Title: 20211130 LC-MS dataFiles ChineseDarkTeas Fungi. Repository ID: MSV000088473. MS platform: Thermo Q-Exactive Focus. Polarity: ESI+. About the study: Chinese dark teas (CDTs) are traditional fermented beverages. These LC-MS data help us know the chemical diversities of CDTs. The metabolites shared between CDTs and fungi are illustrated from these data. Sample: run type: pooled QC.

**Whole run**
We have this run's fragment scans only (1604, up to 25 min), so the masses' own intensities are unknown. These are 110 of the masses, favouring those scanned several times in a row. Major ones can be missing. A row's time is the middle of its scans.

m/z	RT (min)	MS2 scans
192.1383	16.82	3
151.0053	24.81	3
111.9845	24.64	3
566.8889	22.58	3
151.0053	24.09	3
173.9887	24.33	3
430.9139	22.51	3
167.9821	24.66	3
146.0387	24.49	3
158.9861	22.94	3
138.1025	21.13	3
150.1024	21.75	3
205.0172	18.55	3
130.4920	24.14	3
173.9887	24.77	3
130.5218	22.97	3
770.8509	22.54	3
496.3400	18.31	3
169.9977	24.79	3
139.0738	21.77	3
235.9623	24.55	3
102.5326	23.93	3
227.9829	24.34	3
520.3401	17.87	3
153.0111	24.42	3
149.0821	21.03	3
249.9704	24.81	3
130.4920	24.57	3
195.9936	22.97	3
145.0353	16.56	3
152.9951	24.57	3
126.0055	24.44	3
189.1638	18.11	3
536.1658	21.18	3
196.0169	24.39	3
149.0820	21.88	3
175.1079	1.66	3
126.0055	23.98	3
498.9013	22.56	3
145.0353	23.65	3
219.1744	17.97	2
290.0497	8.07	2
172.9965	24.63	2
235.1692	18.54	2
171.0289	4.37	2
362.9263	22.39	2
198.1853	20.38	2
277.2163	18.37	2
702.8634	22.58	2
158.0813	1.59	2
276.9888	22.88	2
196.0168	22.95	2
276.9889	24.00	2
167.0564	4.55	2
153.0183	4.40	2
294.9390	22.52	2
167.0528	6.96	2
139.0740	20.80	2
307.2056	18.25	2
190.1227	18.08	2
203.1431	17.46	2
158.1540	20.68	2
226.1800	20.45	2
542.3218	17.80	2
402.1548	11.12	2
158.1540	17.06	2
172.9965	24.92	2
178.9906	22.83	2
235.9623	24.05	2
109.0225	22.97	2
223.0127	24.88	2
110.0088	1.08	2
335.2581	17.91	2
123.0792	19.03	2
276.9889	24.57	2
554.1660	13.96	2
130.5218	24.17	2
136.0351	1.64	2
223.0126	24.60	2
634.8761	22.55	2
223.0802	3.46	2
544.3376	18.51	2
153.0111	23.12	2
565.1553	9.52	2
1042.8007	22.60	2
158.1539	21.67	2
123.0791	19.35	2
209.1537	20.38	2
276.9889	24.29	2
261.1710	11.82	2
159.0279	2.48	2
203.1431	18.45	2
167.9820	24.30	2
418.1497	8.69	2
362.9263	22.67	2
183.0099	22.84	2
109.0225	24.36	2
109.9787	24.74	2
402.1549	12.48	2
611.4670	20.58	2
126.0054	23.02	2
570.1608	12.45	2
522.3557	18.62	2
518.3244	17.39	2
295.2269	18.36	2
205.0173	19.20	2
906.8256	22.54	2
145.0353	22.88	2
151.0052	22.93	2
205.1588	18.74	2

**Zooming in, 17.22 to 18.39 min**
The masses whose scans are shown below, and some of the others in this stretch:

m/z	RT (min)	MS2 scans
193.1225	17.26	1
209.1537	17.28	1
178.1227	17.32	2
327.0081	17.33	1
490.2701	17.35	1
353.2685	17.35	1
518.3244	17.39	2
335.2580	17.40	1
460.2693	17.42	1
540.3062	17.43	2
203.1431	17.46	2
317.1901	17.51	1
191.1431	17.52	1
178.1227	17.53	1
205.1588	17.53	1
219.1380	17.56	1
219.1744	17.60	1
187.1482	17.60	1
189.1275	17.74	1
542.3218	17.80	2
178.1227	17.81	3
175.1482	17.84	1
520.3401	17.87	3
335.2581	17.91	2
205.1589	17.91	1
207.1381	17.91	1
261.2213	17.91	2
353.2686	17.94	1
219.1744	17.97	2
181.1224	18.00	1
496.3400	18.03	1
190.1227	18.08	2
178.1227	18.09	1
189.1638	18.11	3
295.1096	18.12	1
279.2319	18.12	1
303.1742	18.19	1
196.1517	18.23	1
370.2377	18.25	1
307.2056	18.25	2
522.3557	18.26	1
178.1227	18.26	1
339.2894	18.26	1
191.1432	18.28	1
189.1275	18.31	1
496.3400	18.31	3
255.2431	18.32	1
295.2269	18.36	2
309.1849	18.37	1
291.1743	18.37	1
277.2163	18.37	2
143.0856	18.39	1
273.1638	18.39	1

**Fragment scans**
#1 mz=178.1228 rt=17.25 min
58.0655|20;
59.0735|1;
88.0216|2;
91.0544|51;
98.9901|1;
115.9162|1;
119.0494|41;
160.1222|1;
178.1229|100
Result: The ion is C11H16NO+. (p = 1.00).
Possible structures for C11H16NO [M]+ (probability): 0.34 (3-formylphenyl)methyl-trimethylazanium, C[N+](C)(C)Cc1cccc(C=O)c1; 0.27 (2-formylphenyl)methyl-trimethylazanium, C[N+](C)(C)Cc1ccccc1C=O; 0.16 trimethyl(phenacyl)azanium, C[N+](C)(C)CC(=O)c1ccccc1; 0.04 (4-formylphenyl)methyl-trimethylazanium, C[N+](C)(C)Cc1ccc(C=O)cc1; 0.19 other
Peak assignments: 178.1229 C11H16NO+ (precursor); 119.0494 C8H7O+; 91.0544 C7H7+; 58.0655 C3H8N+

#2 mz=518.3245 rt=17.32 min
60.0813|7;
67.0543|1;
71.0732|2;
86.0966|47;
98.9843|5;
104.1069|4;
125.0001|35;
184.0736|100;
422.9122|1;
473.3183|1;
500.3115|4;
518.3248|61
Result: Lipid: LPC 18:3 (C26H48NO7P, [M+H]+).
Peak assignments: 518.3248 C26H49NO7P+ (precursor); 184.0736 C5H15NO4P+; 125.0001 C2H6O4P+; 104.1069 C5H14NO+; 98.9843 H4O4P+; 86.0966 C5H12N+; 60.0813 C3H10N+

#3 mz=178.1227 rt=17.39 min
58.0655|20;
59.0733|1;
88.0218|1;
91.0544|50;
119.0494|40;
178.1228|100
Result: The ion is C11H16NO+. (p = 1.00). Likely class: Benzene and substituted derivatives.
Possible structures for C11H16NO [M]+ (probability): 0.34 (3-formylphenyl)methyl-trimethylazanium, C[N+](C)(C)Cc1cccc(C=O)c1; 0.27 (2-formylphenyl)methyl-trimethylazanium, C[N+](C)(C)Cc1ccccc1C=O; 0.16 trimethyl(phenacyl)azanium, C[N+](C)(C)CC(=O)c1ccccc1; 0.04 (4-formylphenyl)methyl-trimethylazanium, C[N+](C)(C)Cc1ccc(C=O)cc1; 0.19 other
Peak assignments: 178.1228 C11H16NO+ (precursor); 119.0494 C8H7O+; 91.0544 C7H7+; 58.0655 C3H8N+

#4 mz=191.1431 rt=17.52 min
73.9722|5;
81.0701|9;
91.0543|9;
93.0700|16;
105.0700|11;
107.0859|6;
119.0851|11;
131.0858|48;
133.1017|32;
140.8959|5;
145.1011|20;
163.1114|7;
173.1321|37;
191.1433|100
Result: The ion is C13H19O+. (p = 1.00).
Peak assignments: 191.1433 C13H19O+ (precursor); 173.1321 C13H17+; 163.1114 C11H15O+; 145.1011 C11H13+; 133.1017 C10H13+; 131.0858 C10H11+; 119.0851 C9H11+; 107.0859 C8H11+; 105.0700 C8H9+; 93.0700 C7H9+; 91.0543 C7H7+; 81.0701 C6H9+

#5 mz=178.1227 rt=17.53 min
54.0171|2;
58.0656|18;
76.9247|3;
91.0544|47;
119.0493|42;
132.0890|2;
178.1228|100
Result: The ion is C11H16NO+. (p = 1.00).
Possible structures for C11H16NO [M]+ (probability): 0.34 (3-formylphenyl)methyl-trimethylazanium, C[N+](C)(C)Cc1cccc(C=O)c1; 0.27 (2-formylphenyl)methyl-trimethylazanium, C[N+](C)(C)Cc1ccccc1C=O; 0.16 trimethyl(phenacyl)azanium, C[N+](C)(C)CC(=O)c1ccccc1; 0.04 (4-formylphenyl)methyl-trimethylazanium, C[N+](C)(C)Cc1ccc(C=O)cc1; 0.19 other
Peak assignments: 178.1228 C11H16NO+ (precursor); 119.0493 C8H7O+; 91.0544 C7H7+; 58.0656 C3H8N+

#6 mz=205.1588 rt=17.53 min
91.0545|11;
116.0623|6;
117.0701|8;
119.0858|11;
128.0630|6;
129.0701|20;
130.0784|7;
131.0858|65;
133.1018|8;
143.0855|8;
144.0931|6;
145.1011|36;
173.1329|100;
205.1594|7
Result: The ion is C14H21O+. (p = 1.00).
Peak assignments: 205.1594 C14H21O+ (precursor); 173.1329 C13H17+; 145.1011 C11H13+; 143.0855 C11H11+; 133.1018 C10H13+; 131.0858 C10H11+; 119.0858 C9H11+; 117.0701 C9H9+; 91.0545 C7H7+

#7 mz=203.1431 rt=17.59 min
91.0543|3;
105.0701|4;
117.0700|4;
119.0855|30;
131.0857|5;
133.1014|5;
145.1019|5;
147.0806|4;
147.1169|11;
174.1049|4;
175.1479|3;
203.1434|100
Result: The ion is C14H19O+. (p = 1.00).
Peak assignments: 203.1434 C14H19O+ (precursor); 175.1479 C13H19+; 174.1049 C12H14O+•; 147.1169 C11H15+; 147.0806 C10H11O+; 145.1019 C11H13+; 133.1014 C10H13+; 131.0857 C10H11+; 119.0855 C9H11+; 117.0700 C9H9+; 105.0701 C8H9+; 91.0543 C7H7+

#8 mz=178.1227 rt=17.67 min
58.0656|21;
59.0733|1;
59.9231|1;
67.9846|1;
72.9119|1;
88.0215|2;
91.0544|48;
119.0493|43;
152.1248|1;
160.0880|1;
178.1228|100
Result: The ion is C11H16NO+. (p = 1.00).
Possible structures for C11H16NO [M]+ (probability): 0.34 (3-formylphenyl)methyl-trimethylazanium, C[N+](C)(C)Cc1cccc(C=O)c1; 0.27 (2-formylphenyl)methyl-trimethylazanium, C[N+](C)(C)Cc1ccccc1C=O; 0.16 trimethyl(phenacyl)azanium, C[N+](C)(C)CC(=O)c1ccccc1; 0.04 (4-formylphenyl)methyl-trimethylazanium, C[N+](C)(C)Cc1ccc(C=O)cc1; 0.19 other
Peak assignments: 178.1228 C11H16NO+ (precursor); 119.0493 C8H7O+; 91.0544 C7H7+; 58.0656 C3H8N+

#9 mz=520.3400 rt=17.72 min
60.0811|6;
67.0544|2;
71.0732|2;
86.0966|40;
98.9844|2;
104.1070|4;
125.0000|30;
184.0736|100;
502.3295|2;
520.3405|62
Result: Fragments are those of a lysophosphatidylcholine. Mass fits LPC 18:2, C26H50NO7P, as [M+H]+.
Peak assignments: 520.3405 C26H51NO7P+ (precursor); 184.0736 C5H15NO4P+; 125.0000 C2H6O4P+; 104.1070 C5H14NO+; 86.0966 C5H12N+; 60.0811 C3H10N+

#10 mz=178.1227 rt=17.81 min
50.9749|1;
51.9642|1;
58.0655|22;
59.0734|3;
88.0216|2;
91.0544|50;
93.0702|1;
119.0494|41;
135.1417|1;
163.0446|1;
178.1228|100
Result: The ion is C11H16NO+. (p = 1.00).
Possible structures for C11H16NO [M]+ (probability): 0.34 (3-formylphenyl)methyl-trimethylazanium, C[N+](C)(C)Cc1cccc(C=O)c1; 0.27 (2-formylphenyl)methyl-trimethylazanium, C[N+](C)(C)Cc1ccccc1C=O; 0.16 trimethyl(phenacyl)azanium, C[N+](C)(C)CC(=O)c1ccccc1; 0.04 (4-formylphenyl)methyl-trimethylazanium, C[N+](C)(C)Cc1ccc(C=O)cc1; 0.19 other
Peak assignments: 178.1228 C11H16NO+ (precursor); 119.0494 C8H7O+; 91.0544 C7H7+; 58.0655 C3H8N+

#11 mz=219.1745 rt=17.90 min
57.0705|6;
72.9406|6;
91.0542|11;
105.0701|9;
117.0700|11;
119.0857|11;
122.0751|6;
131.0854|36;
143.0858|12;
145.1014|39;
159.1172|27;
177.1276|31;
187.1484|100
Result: The ion is C15H23O+. (p = 1.00).
Peak assignments: 187.1484 C14H19+; 177.1276 C12H17O+; 159.1172 C12H15+; 145.1014 C11H13+; 131.0854 C10H11+; 119.0857 C9H11+; 117.0700 C9H9+; 105.0701 C8H9+; 91.0542 C7H7+; 57.0705 C4H9+

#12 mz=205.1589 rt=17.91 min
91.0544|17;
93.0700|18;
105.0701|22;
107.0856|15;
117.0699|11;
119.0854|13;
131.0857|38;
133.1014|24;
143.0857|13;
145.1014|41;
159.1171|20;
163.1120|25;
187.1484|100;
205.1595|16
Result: The ion is C14H21O+. (p = 1.00).
Possible structures for C14H22O2 [M+H-H2O]+ (probability): 0.06 1-[3-(2-hydroxy-2-methylpropyl)phenyl]-2-methylpropan-2-ol, CC(C)(O)Cc1cccc(CC(C)(C)O)c1; 0.04 1-[4-(2-hydroxy-2-methylpropyl)phenyl]-2-methylpropan-2-ol, CC(C)(O)Cc1ccc(CC(C)(C)O)cc1; 0.03 1-[4-(1-hydroxy-2-methylpropyl)phenyl]-2-methylpropan-1-ol, CC(C)C(O)c1ccc(C(O)C(C)C)cc1; 0.87 other
Peak assignments: 205.1595 C14H21O+ (precursor); 187.1484 C14H19+; 163.1120 C11H15O+; 159.1171 C12H15+; 145.1014 C11H13+; 143.0857 C11H11+; 133.1014 C10H13+; 131.0857 C10H11+; 119.0854 C9H11+; 117.0699 C9H9+; 107.0856 C8H11+; 105.0701 C8H9+; 93.0700 C7H9+; 91.0544 C7H7+

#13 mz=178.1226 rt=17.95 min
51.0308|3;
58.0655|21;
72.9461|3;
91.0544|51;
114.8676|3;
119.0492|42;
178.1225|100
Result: The ion is C11H16NO+. (p = 1.00).
Possible structures for C11H16NO [M]+ (probability): 0.34 (3-formylphenyl)methyl-trimethylazanium, C[N+](C)(C)Cc1cccc(C=O)c1; 0.27 (2-formylphenyl)methyl-trimethylazanium, C[N+](C)(C)Cc1ccccc1C=O; 0.16 trimethyl(phenacyl)azanium, C[N+](C)(C)CC(=O)c1ccccc1; 0.04 (4-formylphenyl)methyl-trimethylazanium, C[N+](C)(C)Cc1ccc(C=O)cc1; 0.19 other
Peak assignments: 178.1225 C11H16NO+ (precursor); 119.0492 C8H7O+; 91.0544 C7H7+; 58.0655 C3H8N+

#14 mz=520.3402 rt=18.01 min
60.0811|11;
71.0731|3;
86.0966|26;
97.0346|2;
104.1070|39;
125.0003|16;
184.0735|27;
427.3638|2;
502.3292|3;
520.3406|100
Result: LPC 18:2, C26H50NO7P, [M+H]+; lysophosphatidylcholine by its class-specific fragments.
Peak assignments: 520.3406 C26H51NO7P+ (precursor); 502.3292 C26H49NO6P+; 184.0735 C5H15NO4P+; 125.0003 C2H6O4P+; 104.1070 C5H14NO+; 86.0966 C5H12N+; 60.0811 C3H10N+

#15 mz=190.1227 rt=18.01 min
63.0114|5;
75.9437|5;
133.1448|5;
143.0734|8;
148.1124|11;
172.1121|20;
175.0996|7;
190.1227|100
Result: The ion is C12H16NO+. (p = 0.99).
Peak assignments: 190.1227 C12H16NO+ (precursor); 175.0996 C11H13NO+•; 172.1121 C12H14N+; 148.1124 C10H14N+; 143.0734 C10H9N+•; 63.0114 C4HN+•

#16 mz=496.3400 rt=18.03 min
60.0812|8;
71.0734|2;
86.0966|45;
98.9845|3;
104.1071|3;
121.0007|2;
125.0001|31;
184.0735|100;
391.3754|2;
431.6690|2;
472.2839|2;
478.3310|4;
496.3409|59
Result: Fragments are those of a lysophosphatidylcholine. Mass fits LPC 16:0, C24H50NO7P, as [M+H]+.
Peak assignments: 496.3409 C24H51NO7P+ (precursor); 478.3310 C24H49NO6P+; 184.0735 C5H15NO4P+; 125.0001 C2H6O4P+; 86.0966 C5H12N+; 60.0812 C3H10N+

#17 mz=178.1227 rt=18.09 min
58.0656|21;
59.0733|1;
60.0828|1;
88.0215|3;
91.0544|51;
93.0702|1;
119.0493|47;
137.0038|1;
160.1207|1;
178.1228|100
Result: The ion is C11H16NO+. (p = 1.00).
Possible structures for C11H16NO [M]+ (probability): 0.34 (3-formylphenyl)methyl-trimethylazanium, C[N+](C)(C)Cc1cccc(C=O)c1; 0.27 (2-formylphenyl)methyl-trimethylazanium, C[N+](C)(C)Cc1ccccc1C=O; 0.16 trimethyl(phenacyl)azanium, C[N+](C)(C)CC(=O)c1ccccc1; 0.04 (4-formylphenyl)methyl-trimethylazanium, C[N+](C)(C)Cc1ccc(C=O)cc1; 0.19 other
Peak assignments: 178.1228 C11H16NO+ (precursor); 119.0493 C8H7O+; 91.0544 C7H7+; 58.0656 C3H8N+

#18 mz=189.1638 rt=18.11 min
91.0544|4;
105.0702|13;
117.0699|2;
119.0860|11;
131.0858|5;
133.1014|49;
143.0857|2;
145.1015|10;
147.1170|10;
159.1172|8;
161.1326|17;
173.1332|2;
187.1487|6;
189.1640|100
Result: The ion is C14H21+. (p = 1.00).
Peak assignments: 189.1640 C14H21+ (precursor); 161.1326 C12H17+; 159.1172 C12H15+; 147.1170 C11H15+; 145.1015 C11H13+; 133.1014 C10H13+; 131.0858 C10H11+; 119.0860 C9H11+; 105.0702 C8H9+; 91.0544 C7H7+

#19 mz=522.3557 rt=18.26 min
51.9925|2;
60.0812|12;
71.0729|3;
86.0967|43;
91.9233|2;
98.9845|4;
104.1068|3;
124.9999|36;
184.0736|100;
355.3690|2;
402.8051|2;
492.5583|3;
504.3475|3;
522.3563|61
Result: lysophosphatidylcholine; LPC 18:1; C26H52NO7P; [M+H]+.
Peak assignments: 522.3563 C26H53NO7P+ (precursor); 184.0736 C5H15NO4P+; 124.9999 C2H6O4P+; 86.0967 C5H12N+; 60.0812 C3H10N+

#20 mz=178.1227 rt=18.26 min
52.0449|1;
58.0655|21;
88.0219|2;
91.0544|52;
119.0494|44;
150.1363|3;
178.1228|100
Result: The ion is C11H16NO+. (p = 1.00).
Possible structures for C11H16NO [M]+ (probability): 0.34 (3-formylphenyl)methyl-trimethylazanium, C[N+](C)(C)Cc1cccc(C=O)c1; 0.27 (2-formylphenyl)methyl-trimethylazanium, C[N+](C)(C)Cc1ccccc1C=O; 0.16 trimethyl(phenacyl)azanium, C[N+](C)(C)CC(=O)c1ccccc1; 0.04 (4-formylphenyl)methyl-trimethylazanium, C[N+](C)(C)Cc1ccc(C=O)cc1; 0.19 other
Peak assignments: 178.1228 C11H16NO+ (precursor); 119.0494 C8H7O+; 91.0544 C7H7+; 58.0655 C3H8N+

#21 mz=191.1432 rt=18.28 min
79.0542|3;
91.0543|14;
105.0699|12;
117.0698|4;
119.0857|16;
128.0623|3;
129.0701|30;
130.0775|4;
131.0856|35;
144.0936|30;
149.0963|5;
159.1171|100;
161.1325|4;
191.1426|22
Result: The ion is C13H19O+. (p = 1.00). Likely class: Benzene and substituted derivatives.
Peak assignments: 191.1426 C13H19O+ (precursor); 161.1325 C12H17+; 159.1171 C12H15+; 149.0963 C10H13O+; 144.0936 C11H12+•; 131.0856 C10H11+; 129.0701 C10H9+; 119.0857 C9H11+; 105.0699 C8H9+; 91.0543 C7H7+

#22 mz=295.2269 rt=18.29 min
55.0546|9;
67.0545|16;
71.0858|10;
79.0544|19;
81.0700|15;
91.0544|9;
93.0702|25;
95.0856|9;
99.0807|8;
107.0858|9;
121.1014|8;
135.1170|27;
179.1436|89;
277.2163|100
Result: Ion C18H31O3+, likely [M+H]+ of C18H30O3; structure open. (p = 0.93).
Peak assignments: 277.2163 C18H29O2+; 179.1436 C12H19O+; 135.1170 C10H15+; 121.1014 C9H13+; 107.0858 C8H11+; 99.0807 C6H11O+; 95.0856 C7H11+; 93.0702 C7H9+; 91.0544 C7H7+; 81.0700 C6H9+; 79.0544 C6H7+; 71.0858 C5H11+; 67.0545 C5H7+; 55.0546 C4H7+

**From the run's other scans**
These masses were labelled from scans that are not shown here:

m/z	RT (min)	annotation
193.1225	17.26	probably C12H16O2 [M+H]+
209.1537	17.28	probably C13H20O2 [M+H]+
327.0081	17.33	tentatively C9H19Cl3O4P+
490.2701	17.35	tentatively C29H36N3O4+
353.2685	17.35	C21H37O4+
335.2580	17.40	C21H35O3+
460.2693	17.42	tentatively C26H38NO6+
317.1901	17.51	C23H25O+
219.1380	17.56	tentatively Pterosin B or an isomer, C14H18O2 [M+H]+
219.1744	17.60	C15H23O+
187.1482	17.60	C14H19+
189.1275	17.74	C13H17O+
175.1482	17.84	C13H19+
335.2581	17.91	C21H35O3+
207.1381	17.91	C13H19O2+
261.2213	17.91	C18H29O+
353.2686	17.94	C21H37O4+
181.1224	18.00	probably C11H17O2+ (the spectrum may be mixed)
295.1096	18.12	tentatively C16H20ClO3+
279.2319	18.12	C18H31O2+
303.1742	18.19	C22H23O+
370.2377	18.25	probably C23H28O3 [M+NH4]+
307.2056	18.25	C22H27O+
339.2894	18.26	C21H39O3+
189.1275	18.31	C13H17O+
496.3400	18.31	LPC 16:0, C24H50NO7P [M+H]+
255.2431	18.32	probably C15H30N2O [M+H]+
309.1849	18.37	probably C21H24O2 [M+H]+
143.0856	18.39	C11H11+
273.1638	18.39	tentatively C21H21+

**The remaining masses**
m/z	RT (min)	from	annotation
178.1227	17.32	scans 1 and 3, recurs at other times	C11H16NO+ (perhaps background, or a peak's tail)
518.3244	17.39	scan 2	LPC 18:3, C26H48NO7P [M+H]+
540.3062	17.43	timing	probably [M+Na]+ of the molecule that gives 518.3244 (LPC 18:3)
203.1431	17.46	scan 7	C14H19O+
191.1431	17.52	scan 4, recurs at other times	C13H19O+ (perhaps background, or a peak's tail)
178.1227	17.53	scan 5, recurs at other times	C11H16NO+ (perhaps background, or a peak's tail)
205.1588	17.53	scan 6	C14H21O+
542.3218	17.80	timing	probably [M+Na]+ of the molecule that gives 520.3401 (LPC 18:2)
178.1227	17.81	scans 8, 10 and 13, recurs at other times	C11H16NO+ (perhaps background, or a peak's tail)
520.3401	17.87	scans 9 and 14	LPC 18:2, C26H50NO7P [M+H]+
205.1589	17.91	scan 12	C14H21O+
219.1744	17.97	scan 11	C15H23O+
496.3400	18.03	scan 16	LPC 16:0, C24H50NO7P [M+H]+
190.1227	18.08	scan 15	C12H16NO+
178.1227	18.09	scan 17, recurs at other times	C11H16NO+ (perhaps background, or a peak's tail)
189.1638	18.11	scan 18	C14H21+
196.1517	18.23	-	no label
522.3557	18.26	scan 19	LPC 18:1, C26H52NO7P [M+H]+
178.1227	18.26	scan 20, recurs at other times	C11H16NO+ (perhaps background, or a peak's tail)
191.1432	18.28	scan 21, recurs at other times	C13H19O+ (perhaps background, or a peak's tail)
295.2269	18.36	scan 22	probably C18H30O3 [M+H]+
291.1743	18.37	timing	probably [M+H-H2O]+ of the molecule that gives 309.1849 (C21H24O2)
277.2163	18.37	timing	probably [M+H-H2O]+ of the molecule that gives 295.2269 (C18H30O3)

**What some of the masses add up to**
- At 17.39 min, 2 masses probably come from one molecule, LPC 18:3 (C26H48NO7P): 518.3244 [M+H]+ and 540.3062 [M+Na]+.
- At 17.87 min, 2 masses probably come from one molecule, LPC 18:2 (C26H50NO7P): 520.3401 [M+H]+ and 542.3218 [M+Na]+.
- At 18.36 min, 2 masses probably come from one molecule, C18H30O3: 295.2269 [M+H]+ and 277.2163 [M+H-H2O]+.
- At 18.37 min, 2 masses probably come from one molecule, C21H24O2: 309.1849 [M+H]+ and 291.1743 [M+H-H2O]+.